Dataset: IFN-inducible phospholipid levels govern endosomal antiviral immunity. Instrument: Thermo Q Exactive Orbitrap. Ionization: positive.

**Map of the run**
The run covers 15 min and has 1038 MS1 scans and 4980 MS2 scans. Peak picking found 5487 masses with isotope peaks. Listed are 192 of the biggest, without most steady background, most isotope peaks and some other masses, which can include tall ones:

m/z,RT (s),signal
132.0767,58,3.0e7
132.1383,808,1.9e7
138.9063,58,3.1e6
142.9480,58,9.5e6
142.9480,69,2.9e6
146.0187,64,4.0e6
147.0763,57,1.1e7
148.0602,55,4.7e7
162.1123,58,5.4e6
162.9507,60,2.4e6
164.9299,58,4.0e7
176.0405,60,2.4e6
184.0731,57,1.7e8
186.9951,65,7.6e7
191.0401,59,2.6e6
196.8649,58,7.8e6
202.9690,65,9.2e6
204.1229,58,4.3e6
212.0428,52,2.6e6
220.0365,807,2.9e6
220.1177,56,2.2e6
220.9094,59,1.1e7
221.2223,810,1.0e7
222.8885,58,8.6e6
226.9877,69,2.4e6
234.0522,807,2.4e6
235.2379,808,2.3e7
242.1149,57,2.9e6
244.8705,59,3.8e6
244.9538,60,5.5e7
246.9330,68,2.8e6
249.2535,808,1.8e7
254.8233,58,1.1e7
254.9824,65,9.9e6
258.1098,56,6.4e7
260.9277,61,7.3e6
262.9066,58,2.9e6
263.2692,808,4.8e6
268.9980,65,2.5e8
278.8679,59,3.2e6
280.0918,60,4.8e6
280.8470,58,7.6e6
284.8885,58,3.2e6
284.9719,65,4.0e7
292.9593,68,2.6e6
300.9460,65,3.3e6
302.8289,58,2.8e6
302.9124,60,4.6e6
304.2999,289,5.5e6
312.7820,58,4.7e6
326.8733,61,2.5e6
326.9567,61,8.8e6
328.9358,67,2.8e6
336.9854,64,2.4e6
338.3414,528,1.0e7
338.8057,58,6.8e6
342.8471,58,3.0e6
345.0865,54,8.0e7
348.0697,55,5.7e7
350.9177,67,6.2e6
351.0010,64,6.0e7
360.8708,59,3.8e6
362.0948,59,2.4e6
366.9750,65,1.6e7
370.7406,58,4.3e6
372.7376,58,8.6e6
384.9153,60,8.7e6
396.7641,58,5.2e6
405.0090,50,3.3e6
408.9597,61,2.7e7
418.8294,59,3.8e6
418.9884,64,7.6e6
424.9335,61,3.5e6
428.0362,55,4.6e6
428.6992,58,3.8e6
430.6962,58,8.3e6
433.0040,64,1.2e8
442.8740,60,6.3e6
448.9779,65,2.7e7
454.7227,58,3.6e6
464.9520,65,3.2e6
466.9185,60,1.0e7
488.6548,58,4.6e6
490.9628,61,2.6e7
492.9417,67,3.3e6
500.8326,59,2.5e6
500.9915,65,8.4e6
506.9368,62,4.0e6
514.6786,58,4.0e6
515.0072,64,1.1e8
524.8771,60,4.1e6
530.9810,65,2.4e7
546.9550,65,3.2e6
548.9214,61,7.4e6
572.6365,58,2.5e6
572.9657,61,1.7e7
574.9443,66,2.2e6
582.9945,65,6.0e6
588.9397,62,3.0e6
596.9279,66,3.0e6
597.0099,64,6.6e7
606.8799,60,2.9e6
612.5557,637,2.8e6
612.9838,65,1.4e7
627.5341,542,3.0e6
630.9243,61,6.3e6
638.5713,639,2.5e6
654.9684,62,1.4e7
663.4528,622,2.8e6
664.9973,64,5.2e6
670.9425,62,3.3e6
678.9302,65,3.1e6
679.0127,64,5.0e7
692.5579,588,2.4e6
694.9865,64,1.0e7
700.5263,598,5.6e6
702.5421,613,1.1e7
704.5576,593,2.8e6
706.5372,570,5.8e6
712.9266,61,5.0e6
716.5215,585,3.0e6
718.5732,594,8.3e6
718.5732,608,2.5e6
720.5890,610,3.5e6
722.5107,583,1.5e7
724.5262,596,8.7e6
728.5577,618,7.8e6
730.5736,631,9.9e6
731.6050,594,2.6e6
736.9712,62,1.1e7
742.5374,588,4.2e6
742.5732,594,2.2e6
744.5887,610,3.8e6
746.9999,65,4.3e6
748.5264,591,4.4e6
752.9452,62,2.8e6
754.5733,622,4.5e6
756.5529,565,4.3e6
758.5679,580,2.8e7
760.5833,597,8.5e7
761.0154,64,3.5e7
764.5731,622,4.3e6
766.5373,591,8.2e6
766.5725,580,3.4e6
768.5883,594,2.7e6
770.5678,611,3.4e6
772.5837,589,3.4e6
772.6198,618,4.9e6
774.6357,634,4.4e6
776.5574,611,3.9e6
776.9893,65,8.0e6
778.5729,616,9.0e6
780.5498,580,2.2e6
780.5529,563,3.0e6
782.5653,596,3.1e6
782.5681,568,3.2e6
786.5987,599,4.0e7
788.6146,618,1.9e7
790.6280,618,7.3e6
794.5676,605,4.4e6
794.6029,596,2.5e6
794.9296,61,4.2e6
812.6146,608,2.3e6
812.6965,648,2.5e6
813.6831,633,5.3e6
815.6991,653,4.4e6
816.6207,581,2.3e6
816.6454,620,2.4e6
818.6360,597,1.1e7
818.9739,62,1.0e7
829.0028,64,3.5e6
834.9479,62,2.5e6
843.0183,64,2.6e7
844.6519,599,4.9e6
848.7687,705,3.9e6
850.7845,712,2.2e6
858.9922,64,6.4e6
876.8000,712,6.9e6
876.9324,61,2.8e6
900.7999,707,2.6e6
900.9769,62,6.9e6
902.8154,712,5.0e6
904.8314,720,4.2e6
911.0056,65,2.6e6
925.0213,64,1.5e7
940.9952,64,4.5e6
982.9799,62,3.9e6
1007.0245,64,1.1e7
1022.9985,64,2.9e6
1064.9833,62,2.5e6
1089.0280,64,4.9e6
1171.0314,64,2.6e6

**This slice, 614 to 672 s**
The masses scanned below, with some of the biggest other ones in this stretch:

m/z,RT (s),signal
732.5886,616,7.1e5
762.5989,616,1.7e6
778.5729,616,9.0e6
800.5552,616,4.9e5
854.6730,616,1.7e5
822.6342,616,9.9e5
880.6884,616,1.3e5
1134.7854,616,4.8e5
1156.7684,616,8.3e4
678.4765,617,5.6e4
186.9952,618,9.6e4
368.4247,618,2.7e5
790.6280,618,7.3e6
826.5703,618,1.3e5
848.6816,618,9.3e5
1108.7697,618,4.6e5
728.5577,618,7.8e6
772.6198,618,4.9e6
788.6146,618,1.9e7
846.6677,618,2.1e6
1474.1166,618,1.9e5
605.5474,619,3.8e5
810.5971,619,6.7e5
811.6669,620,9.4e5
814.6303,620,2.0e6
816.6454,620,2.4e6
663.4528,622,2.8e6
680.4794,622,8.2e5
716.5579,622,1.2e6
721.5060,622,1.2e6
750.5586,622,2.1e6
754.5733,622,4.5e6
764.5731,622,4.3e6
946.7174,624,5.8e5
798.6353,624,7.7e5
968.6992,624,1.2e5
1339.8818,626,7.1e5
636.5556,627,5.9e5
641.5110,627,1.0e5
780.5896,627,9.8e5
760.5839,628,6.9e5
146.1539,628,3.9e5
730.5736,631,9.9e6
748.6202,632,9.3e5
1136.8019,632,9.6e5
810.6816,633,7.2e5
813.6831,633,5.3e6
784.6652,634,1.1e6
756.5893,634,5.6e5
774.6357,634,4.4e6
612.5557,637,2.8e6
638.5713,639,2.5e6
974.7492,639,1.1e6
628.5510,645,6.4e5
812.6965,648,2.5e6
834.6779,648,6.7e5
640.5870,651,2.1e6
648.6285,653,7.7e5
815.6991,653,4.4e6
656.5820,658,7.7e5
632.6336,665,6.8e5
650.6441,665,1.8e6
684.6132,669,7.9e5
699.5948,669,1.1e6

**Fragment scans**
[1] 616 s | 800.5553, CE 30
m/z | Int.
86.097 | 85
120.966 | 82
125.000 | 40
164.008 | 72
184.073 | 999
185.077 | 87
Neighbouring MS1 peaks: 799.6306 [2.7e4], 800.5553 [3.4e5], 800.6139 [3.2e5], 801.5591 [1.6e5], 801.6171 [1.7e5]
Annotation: Tentatively the lipid PC 34:0 (C42H84NO8P, [M+K]+). This ion alone may not settle the call. (p = 0.57).
Peaks:
  86.097: C5H12N+

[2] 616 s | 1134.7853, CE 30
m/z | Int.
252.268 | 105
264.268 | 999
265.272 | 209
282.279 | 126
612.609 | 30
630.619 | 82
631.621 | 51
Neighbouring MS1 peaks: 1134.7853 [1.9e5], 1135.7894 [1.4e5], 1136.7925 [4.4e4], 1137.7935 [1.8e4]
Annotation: The ion is C60H112NO18+.

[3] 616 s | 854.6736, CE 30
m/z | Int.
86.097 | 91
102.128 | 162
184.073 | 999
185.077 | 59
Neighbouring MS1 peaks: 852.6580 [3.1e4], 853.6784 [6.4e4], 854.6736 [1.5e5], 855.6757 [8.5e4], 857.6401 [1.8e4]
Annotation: Low-mass fragments fit 102.128 C6H16N+, 86.097 C5H12N+.

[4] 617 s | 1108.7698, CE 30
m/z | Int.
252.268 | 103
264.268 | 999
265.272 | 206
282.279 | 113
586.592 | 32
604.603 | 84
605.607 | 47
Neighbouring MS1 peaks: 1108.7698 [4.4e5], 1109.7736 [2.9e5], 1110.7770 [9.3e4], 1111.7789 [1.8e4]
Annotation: The ion is C58H110NO18+.

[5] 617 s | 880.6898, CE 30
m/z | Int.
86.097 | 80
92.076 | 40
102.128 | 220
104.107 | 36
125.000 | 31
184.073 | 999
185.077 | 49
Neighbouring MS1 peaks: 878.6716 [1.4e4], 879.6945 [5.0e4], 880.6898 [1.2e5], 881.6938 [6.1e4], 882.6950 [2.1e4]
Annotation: Low-mass fragments fit 102.128 C6H16N+, 86.097 C5H12N+.

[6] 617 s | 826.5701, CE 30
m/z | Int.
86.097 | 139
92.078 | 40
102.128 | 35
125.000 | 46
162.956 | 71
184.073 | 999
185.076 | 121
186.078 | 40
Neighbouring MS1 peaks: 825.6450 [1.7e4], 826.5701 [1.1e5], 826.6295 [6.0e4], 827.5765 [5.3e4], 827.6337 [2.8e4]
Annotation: Best ion formula, uncertain: C47H82NNaO7P+. This ion alone may not settle the call. (p = 0.80).
Peaks:
  86.097: C5H12N+

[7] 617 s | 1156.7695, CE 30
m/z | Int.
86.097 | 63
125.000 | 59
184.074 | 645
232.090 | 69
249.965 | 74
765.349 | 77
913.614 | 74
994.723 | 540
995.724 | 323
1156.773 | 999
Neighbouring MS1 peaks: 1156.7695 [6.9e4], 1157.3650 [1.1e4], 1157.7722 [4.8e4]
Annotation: Neutral losses: C6H10O5 to 994.723. Low-mass fragments fit 86.097 C5H12N+.

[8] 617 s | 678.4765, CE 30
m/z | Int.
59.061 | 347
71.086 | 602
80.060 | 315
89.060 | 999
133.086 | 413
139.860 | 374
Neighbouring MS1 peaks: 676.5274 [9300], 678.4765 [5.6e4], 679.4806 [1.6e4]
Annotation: Best ion formula, uncertain: C35H68NO11+. (p = 0.57).
Ranked candidates for C35H64O11 [M+NH4]+:
  CCCCCCCCCc1ccc(OCCOCCOCCOCCOCCOCCOCCOCCOCCOCCO)cc1 (42%)
  not listed (58%)
Peaks:
  133.086: C6H13O3+
  89.060: C4H9O2+
  71.086: C5H11+

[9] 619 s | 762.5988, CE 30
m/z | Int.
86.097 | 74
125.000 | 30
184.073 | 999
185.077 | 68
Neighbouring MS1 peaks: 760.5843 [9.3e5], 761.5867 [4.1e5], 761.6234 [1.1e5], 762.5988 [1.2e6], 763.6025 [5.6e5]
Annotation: Comes out with scan 1, and together they fit one molecule, C42H84NO8P, as [M+K]+ there and [M+H]+ here. PC 34:0, C42H84NO8P, [M+H]+; phosphatidylcholine by its class-specific fragments. Sum composition; the individual chains are not resolved.
Peaks:
  184.073: C5H15NO4P+
  86.097: C5H12N+

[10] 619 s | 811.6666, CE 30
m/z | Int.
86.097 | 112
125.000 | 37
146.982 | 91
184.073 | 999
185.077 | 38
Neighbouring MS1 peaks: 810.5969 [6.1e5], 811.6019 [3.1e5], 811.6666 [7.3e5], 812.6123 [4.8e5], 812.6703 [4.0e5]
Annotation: Likely the lipid SM 42:3;O2 (C47H91N2O6P, [M+H]+). (p = 0.76).
Peaks:
  184.073: C5H15NO4P+
  86.097: C5H12N+

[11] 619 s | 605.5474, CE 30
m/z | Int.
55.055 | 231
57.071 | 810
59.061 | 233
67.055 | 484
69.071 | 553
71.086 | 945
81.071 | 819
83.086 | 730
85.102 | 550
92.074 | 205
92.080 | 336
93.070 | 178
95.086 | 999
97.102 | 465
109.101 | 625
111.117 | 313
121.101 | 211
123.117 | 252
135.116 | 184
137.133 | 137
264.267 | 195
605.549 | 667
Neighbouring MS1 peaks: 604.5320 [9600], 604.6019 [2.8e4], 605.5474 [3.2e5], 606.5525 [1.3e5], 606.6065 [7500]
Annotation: Tentative formulas, best first: C37H74NaO4+ 0.13. Low-mass fragments fit 137.133 C10H17+, 123.117 C9H15+, 121.101 C9H13+, 111.117 C8H15+, 109.101 C8H13+, 97.102 C7H13+, 95.086 C7H11+, 93.070 C7H9+, 85.102 C6H13+, 83.086 C6H11+, 81.071 C6H9+, 71.086 C5H11+, 69.071 C5H9+, 67.055 C5H7+.

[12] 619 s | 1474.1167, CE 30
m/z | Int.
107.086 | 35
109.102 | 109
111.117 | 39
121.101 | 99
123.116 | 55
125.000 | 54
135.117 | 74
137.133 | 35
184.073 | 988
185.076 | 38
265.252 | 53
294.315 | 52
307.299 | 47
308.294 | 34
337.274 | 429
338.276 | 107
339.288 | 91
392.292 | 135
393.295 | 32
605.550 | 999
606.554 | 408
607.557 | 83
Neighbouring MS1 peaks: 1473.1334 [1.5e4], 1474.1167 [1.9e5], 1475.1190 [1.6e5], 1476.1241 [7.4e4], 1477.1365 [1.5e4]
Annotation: Low-mass fragments fit 135.117 C10H15+, 121.101 C9H13+, 109.102 C8H13+.

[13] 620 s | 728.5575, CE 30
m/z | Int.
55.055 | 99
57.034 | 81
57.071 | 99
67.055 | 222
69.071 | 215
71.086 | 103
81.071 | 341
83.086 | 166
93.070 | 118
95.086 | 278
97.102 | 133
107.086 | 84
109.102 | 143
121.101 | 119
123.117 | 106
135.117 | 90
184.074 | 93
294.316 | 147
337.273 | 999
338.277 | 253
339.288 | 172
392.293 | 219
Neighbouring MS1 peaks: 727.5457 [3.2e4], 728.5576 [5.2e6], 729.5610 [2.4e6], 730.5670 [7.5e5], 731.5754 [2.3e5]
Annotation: The ion is C41H79NO7P+. (p = 1.00). Likely class: Glycerophospholipids.
Peaks:
  392.293: C20H43NO4P+
  184.074: C5H15NO4P+
  135.117: C10H15+
  123.117: C9H15+
  121.101: C9H13+
  109.102: C8H13+
  107.086: C8H11+
  97.102: C7H13+
  95.086: C7H11+
  93.070: C7H9+
  83.086: C6H11+
  81.071: C6H9+
  71.086: C5H11+
  69.071: C5H9+
  67.055: C5H7+
  57.071: C4H9+
  57.034: C3H5O+
  55.055: C4H7+

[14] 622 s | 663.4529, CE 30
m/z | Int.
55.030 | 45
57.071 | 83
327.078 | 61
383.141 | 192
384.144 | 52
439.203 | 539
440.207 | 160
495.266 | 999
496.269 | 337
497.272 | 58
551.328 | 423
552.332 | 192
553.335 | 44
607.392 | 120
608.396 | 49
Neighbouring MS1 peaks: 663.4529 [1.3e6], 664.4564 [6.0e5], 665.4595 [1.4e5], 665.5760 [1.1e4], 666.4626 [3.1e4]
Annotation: Likely Tris(2,4-di-tert-butylphenyl)phosphate, CC(C)(C)c1ccc(OP(=O)(Oc2ccc(C(C)(C)C)cc2C(C)(C)C)Oc2ccc(C(C)(C)C)cc2C(C)(C)C)c(C(C)(C)C)c1 (C42H63O4P, [M+H]+).

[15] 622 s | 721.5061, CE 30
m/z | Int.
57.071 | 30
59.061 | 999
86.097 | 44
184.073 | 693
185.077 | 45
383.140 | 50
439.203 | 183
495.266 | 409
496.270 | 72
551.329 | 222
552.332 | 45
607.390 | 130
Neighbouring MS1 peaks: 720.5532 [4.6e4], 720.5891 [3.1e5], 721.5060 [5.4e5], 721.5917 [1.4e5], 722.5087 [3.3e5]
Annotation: Best ion formula, uncertain: C44H70N2O4P+. This ion alone may not settle the call. (p = 0.83).
Peaks:
  551.329: C34H48O4P+
  184.073: C5H15NO4P+
  86.097: C5H12N+
  59.061: C2H7N2+

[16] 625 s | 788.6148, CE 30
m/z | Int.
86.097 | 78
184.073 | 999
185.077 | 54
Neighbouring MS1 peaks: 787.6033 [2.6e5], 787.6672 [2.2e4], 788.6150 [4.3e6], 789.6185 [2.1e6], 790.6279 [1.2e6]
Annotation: Lipid: PC 36:1 (C44H86NO8P, [M+H]+). Sum composition; the individual chains are not resolved.
Peaks:
  184.073: C5H15NO4P+
  86.097: C5H12N+

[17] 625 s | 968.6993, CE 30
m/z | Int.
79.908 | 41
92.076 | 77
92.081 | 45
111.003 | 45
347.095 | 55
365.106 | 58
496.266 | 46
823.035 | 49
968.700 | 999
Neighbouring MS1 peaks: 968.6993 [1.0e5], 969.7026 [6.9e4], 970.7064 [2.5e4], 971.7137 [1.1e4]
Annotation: The ion is C52H99NNaO13+. This ion alone may not settle the call.

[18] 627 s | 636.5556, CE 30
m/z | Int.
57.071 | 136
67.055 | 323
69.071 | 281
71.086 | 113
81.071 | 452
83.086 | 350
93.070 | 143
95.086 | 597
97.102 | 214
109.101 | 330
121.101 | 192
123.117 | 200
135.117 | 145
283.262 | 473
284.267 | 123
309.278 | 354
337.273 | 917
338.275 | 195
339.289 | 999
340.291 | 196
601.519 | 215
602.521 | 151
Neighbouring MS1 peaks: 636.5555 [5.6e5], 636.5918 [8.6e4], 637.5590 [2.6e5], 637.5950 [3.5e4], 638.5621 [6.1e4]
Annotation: Fragments are those of a diacylglycerol. Mass fits DG 18:1_18:2, C39H70O5, as [M+NH4]+. Chain lengths come from the fragments; sn-positions and double-bond positions are open.
Peaks:
  135.117: C10H15+
  123.117: C9H15+
  121.101: C9H13+
  109.101: C8H13+
  97.102: C7H13+
  95.086: C7H11+
  93.070: C7H9+
  83.086: C6H11+
  81.071: C6H9+
  71.086: C5H11+
  69.071: C5H9+
  67.055: C5H7+
  57.071: C4H9+

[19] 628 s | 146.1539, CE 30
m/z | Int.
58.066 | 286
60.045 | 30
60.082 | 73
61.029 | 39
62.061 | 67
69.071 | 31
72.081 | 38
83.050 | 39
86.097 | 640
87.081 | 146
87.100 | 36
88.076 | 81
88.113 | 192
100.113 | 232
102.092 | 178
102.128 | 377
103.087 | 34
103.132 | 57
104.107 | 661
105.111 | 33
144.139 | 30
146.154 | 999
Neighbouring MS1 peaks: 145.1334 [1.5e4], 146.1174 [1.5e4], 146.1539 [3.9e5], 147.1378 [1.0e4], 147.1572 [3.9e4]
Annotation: The ion is C8H20NO+. (p = 0.93).
Peaks:
  146.154: C8H20NO+ (precursor)
  104.107: C5H14NO+ (loss of C3H6)
  102.128: C6H16N+ (loss of C2H4O)
  102.092: C5H12NO+ (loss of C3H8)
  100.113: C6H14N+ (loss of C2H6O)
  88.113: C5H14N+ (loss of C3H6O)
  88.076: C4H10NO+ (loss of C4H10)
  87.081: C5H11O+ (loss of C3H9N)
  86.097: C5H12N+ (loss of C3H8O)
  72.081: C4H10N+ (loss of C4H10O)
  69.071: C5H9+
  62.061: C2H8NO+ (loss of C6H12)
  60.082: C3H10N+ (loss of C5H10O)
  60.045: C2H6NO+ (loss of C6H14)
  58.066: C3H8N+ (loss of C5H12O)

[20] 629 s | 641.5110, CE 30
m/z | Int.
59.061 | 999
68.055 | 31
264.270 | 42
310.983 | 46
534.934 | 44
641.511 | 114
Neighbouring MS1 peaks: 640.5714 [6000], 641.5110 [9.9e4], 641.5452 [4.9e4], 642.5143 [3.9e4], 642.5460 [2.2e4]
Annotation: Elutes with scan 18, and together they fit one molecule, C39H70O5, as [M+NH4]+ there and [M+Na]+ here. The ion is then C39H70NaO5+.

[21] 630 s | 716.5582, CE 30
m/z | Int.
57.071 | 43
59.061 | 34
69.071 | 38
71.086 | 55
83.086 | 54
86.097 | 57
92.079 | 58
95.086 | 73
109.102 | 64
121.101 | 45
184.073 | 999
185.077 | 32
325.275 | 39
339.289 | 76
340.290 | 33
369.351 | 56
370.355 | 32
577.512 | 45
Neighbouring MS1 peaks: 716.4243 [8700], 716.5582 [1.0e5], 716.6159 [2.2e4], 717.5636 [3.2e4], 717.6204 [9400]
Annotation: Lipid: PC O-32:2 (C40H78NO7P, [M+H]+).
Peaks:
  184.073: C5H15NO4P+
  121.101: C9H13+
  109.102: C8H13+
  95.086: C7H11+
  86.097: C5H12N+
  83.086: C6H11+
  71.086: C5H11+
  57.071: C4H9+

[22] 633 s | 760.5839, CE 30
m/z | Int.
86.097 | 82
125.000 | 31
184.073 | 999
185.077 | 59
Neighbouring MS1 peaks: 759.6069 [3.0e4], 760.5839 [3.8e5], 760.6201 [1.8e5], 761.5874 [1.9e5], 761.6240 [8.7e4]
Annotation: PC 34:1, C42H82NO8P, [M+H]+; phosphatidylcholine by its class-specific fragments.
Peaks:
  184.073: C5H15NO4P+
  86.097: C5H12N+

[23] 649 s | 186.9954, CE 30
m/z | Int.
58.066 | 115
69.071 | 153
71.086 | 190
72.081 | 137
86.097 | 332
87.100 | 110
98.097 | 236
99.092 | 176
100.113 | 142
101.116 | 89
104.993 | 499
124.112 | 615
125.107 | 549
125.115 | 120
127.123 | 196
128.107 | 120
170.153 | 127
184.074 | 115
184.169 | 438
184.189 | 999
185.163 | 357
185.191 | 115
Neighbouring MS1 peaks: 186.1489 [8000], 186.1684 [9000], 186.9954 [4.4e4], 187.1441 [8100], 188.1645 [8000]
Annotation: Unknown.

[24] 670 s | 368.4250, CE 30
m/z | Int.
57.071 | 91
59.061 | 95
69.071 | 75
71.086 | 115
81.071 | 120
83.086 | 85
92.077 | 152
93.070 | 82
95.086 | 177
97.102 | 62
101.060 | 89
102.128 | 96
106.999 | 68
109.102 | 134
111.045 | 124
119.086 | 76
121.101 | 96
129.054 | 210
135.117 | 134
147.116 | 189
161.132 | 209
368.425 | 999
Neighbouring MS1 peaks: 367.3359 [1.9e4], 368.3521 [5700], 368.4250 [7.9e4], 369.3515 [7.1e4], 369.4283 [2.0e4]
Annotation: Best ion formula, uncertain: C25H54N+. This spectrum alone may not be enough to confirm it.

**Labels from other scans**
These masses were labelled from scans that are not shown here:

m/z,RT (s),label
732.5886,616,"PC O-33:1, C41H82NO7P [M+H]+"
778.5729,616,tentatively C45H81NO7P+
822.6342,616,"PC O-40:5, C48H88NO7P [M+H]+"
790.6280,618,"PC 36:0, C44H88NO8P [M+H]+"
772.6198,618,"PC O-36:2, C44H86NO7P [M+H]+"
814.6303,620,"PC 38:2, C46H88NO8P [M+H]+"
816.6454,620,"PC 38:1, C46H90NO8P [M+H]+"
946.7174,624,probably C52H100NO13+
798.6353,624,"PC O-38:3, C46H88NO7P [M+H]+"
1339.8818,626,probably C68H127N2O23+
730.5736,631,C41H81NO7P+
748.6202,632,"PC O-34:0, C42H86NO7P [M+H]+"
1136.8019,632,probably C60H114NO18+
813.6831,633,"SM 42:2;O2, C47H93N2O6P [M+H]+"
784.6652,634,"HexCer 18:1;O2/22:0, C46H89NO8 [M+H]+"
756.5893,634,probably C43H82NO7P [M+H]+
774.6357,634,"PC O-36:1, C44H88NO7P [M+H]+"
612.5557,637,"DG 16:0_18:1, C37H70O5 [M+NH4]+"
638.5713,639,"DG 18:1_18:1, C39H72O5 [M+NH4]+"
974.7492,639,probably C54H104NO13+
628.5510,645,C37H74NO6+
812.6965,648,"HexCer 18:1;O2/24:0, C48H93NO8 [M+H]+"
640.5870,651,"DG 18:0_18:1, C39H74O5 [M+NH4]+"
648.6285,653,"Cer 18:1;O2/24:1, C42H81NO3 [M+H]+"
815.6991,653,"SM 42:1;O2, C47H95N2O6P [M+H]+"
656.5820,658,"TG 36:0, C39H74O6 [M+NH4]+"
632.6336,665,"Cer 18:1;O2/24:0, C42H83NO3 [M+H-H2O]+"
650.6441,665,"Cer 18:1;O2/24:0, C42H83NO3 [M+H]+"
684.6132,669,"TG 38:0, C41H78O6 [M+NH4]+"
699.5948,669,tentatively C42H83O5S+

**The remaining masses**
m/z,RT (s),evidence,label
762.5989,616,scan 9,"PC 34:0, C42H84NO8P [M+H]+"
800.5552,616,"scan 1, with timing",probably [M+K]+ of the molecule that gives 762.5989 (PC 34:0)
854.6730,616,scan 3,unknown
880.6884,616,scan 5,unknown
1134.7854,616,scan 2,probably C60H112NO18+
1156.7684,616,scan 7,unknown
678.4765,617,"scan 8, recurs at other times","tentatively C35H68NO11+ (perhaps background, or a peak's tail)"
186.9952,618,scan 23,unknown
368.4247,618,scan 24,tentatively C25H54N+
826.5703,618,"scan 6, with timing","tentatively C47H82NNaO7P+, though it may just be [M+K]+ of the molecule that gives 788.6146 (PC 36:1)"
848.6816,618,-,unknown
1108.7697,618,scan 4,probably C58H110NO18+
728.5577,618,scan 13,C41H79NO7P+
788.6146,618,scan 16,"PC 36:1, C44H86NO8P [M+H]+"
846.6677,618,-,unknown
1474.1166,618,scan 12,unknown
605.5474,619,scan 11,unknown
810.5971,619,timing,probably [M+Na]+ of the molecule that gives 788.6146 (PC 36:1)
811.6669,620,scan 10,"likely SM 42:3;O2, C47H91N2O6P [M+H]+"
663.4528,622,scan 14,"likely Tris(2,4-di-tert-butylphenyl)phosphate, C42H63O4P [M+H]+, usually a lab contaminant"
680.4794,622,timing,"probably [M+NH4]+ of the molecule that gives 663.4528 (likely Tris(2,4-di-tert-butylphenyl)phosphate), usually a lab contaminant"
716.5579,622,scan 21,"PC O-32:2, C40H78NO7P [M+H]+"
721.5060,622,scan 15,tentatively C44H70N2O4P+
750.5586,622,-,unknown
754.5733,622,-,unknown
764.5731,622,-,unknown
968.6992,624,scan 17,probably C52H99NNaO13+
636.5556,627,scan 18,"DG 18:1_18:2, C39H70O5 [M+NH4]+"
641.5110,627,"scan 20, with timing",probably [M+Na]+ of the molecule that gives 636.5556 (DG 18:1_18:2)
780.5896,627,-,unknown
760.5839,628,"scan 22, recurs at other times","PC 34:1, C42H82NO8P [M+H]+ (perhaps background, or a peak's tail)"
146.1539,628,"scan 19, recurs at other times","C8H20NO+ (perhaps background, or a peak's tail)"
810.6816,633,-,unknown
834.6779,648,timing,probably [M+Na]+ of the molecule that gives 812.6965 (HexCer 18:1;O2/24:0)

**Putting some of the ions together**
- At 616 s, 2 masses probably come from one molecule, PC 34:0 (C42H84NO8P): 762.5989 [M+H]+ and 800.5552 [M+K]+.
- At 618 s, 2 masses probably come from one molecule, PC 36:1 (C44H86NO8P): 788.6146 [M+H]+ and 810.5971 [M+Na]+.
- At 622 s, 2 masses probably come from one molecule, likely Tris(2,4-di-tert-butylphenyl)phosphate (C42H63O4P), usually a lab contaminant: 663.4528 [M+H]+ and 680.4794 [M+NH4]+.
- At 627 s, 2 masses probably come from one molecule, DG 18:1_18:2 (C39H70O5): 636.5556 [M+NH4]+ and 641.5110 [M+Na]+.
- At 648 s, 2 masses probably come from one molecule, HexCer 18:1;O2/24:0 (C48H93NO8): 812.6965 [M+H]+ and 834.6779 [M+Na]+.